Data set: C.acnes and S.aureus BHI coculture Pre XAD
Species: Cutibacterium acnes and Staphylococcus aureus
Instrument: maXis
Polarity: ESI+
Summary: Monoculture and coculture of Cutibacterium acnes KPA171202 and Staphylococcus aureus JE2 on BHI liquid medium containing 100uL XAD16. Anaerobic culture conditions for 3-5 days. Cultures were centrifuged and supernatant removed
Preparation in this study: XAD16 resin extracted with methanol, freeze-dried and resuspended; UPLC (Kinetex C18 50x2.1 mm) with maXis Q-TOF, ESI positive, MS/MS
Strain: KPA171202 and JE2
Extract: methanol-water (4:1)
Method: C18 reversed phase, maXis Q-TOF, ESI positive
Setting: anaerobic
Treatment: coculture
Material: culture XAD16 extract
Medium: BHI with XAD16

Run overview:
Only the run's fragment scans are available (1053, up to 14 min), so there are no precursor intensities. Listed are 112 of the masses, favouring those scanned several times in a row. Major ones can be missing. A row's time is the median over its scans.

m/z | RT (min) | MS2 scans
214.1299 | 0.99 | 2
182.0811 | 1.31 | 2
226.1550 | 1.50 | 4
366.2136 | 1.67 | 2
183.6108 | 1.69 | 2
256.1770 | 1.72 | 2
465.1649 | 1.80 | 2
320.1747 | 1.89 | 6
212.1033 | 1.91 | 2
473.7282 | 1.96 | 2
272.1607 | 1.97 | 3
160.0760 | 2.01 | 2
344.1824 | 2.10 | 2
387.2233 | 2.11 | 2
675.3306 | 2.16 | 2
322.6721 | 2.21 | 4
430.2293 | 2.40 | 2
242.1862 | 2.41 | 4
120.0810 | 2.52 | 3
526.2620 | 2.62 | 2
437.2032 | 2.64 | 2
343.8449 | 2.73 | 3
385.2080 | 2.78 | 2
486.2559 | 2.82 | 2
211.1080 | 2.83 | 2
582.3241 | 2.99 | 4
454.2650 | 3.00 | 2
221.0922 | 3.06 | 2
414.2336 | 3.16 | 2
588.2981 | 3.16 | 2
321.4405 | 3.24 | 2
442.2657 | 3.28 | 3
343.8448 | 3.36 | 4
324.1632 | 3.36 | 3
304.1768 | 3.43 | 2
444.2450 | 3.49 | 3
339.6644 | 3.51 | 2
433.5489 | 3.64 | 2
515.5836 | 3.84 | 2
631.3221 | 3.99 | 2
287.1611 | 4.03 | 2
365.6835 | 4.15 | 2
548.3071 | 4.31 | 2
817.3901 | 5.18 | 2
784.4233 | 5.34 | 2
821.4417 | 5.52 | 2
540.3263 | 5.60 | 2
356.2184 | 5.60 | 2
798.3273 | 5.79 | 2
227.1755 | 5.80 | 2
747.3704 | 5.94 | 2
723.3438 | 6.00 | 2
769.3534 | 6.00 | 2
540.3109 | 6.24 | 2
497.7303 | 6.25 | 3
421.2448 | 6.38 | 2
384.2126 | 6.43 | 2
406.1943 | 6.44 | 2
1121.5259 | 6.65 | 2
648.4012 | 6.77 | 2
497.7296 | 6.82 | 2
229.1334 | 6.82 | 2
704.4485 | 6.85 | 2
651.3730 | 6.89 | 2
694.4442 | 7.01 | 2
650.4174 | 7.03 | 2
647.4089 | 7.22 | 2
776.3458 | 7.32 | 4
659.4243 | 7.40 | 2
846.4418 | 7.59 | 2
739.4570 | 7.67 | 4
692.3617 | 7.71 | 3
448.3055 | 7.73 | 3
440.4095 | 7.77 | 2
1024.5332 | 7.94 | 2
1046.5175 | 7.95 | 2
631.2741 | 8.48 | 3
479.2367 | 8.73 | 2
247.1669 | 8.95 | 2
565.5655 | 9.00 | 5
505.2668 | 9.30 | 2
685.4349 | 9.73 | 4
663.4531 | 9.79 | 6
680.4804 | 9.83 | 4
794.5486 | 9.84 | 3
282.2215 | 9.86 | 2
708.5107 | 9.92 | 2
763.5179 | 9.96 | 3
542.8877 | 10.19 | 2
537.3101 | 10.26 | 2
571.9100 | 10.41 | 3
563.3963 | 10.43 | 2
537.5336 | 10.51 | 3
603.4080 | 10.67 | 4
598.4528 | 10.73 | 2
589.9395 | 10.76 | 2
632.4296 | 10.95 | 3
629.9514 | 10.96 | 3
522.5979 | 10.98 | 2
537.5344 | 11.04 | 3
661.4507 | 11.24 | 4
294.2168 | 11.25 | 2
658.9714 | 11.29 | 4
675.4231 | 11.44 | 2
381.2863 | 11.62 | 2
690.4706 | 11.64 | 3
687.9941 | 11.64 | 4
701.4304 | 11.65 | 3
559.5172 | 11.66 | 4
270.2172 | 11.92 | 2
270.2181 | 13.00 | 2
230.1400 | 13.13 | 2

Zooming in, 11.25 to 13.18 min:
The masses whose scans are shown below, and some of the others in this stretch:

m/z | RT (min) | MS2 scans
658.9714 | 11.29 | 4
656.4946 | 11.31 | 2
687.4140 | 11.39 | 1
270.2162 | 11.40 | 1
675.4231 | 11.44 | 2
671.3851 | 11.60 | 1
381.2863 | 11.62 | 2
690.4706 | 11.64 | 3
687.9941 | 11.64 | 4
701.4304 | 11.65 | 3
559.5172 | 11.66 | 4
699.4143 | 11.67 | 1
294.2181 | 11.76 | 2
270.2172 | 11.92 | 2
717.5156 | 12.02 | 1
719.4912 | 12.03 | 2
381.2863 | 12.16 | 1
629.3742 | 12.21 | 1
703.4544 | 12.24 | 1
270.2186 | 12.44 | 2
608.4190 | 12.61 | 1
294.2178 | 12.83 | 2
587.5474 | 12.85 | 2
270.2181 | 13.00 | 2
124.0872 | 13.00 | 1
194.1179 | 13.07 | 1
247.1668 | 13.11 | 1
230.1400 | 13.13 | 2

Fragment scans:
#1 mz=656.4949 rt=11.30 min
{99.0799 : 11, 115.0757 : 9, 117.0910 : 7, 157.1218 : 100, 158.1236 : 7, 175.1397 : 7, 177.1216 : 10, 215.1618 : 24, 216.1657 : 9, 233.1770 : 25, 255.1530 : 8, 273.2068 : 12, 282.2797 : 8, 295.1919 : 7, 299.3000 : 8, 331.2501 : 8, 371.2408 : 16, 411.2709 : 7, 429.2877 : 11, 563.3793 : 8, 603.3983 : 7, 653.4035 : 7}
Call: Ion formula probably C33H70NO11+.
Fragment ions:
  m/z 99.0799 C6H11O+
  m/z 115.0757 C6H11O2+
  m/z 117.0910 C6H13O2+
  m/z 157.1218 C9H17O2+
  m/z 233.1770 C15H23NO+•
  m/z 273.2068 C15H29O4+
  m/z 282.2797 C18H36NO+
  m/z 295.1919 C17H27O4+
  m/z 331.2501 C18H35O5+

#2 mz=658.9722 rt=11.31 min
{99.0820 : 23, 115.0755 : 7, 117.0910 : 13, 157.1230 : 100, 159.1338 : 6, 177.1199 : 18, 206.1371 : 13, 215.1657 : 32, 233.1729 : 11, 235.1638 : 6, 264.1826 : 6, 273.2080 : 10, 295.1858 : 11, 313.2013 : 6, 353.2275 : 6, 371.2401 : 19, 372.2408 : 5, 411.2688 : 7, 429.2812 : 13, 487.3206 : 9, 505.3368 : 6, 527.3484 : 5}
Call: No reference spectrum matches. No formula scored well. Low-mass fragments fit 157.1230 C9H17O2+, 115.0755 C6H11O2+.

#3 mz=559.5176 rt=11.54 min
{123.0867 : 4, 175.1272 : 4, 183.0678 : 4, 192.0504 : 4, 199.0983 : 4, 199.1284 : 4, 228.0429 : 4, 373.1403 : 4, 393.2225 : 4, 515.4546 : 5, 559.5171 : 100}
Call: The ion is C34H68N2NaO2+. Another ion of the same compound would help confirm this.

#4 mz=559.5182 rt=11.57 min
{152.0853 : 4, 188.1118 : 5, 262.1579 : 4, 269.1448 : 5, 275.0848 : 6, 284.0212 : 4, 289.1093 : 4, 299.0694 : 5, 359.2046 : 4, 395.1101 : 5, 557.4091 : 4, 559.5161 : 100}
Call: The ion is C34H68N2NaO2+. Another ion of the same compound would help confirm this.

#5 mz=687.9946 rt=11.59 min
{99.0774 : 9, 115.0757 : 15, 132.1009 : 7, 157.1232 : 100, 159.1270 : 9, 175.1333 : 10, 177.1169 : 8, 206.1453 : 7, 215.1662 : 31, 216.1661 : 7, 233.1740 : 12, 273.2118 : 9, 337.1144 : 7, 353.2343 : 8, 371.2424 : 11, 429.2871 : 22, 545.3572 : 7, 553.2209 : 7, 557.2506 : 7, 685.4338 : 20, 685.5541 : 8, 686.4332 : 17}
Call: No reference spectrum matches. No formula scored well. Low-mass fragments fit 157.1232 C9H17O2+, 115.0757 C6H11O2+.

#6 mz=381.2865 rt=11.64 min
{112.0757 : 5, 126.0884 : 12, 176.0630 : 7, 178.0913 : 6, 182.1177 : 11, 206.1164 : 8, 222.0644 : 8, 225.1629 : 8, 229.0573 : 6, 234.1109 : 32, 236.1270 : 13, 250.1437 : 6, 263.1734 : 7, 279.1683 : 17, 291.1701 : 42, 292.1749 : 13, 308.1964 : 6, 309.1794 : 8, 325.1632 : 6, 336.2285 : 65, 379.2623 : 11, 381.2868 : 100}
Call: C20H37N4O3+; most likely C20H36N4O3 as [M+H]+. No structure assigned.

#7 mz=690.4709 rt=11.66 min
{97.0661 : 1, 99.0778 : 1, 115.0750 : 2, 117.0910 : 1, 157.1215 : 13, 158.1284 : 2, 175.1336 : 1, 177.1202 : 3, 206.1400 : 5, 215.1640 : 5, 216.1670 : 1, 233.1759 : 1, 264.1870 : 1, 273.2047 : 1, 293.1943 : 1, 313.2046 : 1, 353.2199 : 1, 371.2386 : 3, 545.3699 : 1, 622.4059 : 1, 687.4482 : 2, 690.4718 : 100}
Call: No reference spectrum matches. No formula scored well. Low-mass fragments fit 158.1284 C7H16N3O+.

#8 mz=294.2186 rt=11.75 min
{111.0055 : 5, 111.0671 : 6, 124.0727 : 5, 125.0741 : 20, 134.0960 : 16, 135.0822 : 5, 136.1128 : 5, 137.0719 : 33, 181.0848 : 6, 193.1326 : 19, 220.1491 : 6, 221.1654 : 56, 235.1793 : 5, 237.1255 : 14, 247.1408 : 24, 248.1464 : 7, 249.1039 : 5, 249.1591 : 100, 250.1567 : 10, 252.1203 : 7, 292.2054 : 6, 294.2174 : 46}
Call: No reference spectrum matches. No formula scored well. Low-mass fragments fit 136.1128 C9H14N+, 134.0960 C9H12N+.

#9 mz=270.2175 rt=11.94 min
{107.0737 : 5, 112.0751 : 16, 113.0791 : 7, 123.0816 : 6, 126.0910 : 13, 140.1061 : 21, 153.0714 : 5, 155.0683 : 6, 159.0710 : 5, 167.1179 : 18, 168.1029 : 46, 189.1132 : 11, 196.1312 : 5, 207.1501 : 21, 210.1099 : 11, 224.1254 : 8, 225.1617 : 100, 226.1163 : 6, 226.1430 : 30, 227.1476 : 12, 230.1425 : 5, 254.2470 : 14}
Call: The ion is C14H28N3O2+. This scan alone may not settle the call.

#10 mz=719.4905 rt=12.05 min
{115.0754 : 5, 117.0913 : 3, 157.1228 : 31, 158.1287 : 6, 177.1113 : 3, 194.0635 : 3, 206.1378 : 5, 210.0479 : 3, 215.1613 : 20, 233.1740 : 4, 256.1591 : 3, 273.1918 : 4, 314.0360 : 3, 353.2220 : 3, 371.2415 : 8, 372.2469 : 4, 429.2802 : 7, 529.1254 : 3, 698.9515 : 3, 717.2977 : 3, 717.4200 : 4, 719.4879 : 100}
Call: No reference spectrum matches. No formula scored well. Low-mass fragments fit 157.1228 C9H17O2+, 117.0913 C6H13O2+.

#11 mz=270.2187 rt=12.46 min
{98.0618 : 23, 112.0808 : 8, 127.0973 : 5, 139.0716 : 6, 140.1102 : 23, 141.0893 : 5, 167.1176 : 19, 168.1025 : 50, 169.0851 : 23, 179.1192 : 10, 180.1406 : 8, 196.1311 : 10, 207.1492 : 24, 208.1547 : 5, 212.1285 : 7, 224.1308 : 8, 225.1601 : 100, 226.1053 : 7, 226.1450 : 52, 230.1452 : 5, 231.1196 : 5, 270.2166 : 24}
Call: Ion formula probably C14H28N3O2+. This scan alone may not settle the call.
Fragment ions:
  m/z 167.1176 C9H15N2O+
  m/z 168.1025 C9H14NO2+
  m/z 207.1492 C12H19N2O+
  m/z 225.1601 C12H21N2O2+ (loss of C2H7N)
  m/z 270.2166 precursor

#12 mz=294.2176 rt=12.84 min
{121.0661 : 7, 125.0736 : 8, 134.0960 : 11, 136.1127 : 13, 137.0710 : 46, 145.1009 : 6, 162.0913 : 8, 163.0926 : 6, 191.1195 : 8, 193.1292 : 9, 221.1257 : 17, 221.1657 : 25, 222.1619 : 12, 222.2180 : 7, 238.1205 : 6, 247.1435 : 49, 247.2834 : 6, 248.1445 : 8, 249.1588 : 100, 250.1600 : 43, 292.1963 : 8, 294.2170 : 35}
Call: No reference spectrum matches. Formula candidates: C16H28N3O2+, score 0.16. Low-mass fragments fit 145.1009 C11H13+, 136.1127 C9H14N+, 134.0960 C9H12N+.

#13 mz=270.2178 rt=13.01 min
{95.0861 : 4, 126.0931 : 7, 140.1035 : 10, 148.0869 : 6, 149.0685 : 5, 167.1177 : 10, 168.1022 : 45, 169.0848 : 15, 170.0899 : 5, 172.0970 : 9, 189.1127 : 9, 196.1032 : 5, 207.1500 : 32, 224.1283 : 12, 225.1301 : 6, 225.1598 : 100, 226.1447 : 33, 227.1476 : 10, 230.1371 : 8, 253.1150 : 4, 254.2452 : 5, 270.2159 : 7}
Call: Ion formula probably C14H28N3O2+.
Fragment ions:
  m/z 95.0861 C7H11+
  m/z 148.0869 C8H10N3+
  m/z 167.1177 C9H15N2O+
  m/z 168.1022 C9H14NO2+
  m/z 207.1500 C12H19N2O+
  m/z 225.1598 C12H21N2O2+ (loss of C2H7N)
  m/z 270.2159 precursor

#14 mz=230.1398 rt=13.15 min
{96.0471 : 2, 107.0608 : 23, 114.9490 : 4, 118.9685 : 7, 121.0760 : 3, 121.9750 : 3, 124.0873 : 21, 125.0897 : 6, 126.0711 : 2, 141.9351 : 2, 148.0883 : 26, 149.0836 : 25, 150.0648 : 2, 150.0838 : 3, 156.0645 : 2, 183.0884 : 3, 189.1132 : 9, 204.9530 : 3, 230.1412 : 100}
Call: The ion is C12H16N5+. Another ion of the same compound would help confirm this.

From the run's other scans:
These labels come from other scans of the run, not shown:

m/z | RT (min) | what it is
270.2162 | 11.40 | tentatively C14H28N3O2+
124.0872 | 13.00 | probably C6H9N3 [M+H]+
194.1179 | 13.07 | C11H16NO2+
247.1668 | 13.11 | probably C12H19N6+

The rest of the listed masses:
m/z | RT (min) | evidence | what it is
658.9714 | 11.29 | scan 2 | unknown
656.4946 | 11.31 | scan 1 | tentatively C33H70NO11+
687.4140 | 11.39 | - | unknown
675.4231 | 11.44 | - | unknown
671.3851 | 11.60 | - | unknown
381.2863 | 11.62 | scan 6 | probably C20H36N4O3 [M+H]+
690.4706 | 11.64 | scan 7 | unknown
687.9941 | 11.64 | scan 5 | unknown
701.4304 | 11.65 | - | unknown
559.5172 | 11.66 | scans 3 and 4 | probably C34H68N2NaO2+
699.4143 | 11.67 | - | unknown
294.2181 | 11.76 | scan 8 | unknown
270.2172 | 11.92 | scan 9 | probably C14H28N3O2+
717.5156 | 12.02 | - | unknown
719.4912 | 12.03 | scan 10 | unknown
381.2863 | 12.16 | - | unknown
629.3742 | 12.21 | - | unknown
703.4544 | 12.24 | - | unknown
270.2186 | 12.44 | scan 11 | tentatively C14H28N3O2+
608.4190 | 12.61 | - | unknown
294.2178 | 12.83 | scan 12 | unknown
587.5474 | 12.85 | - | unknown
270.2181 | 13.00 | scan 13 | tentatively C14H28N3O2+
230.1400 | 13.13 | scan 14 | probably C12H16N5+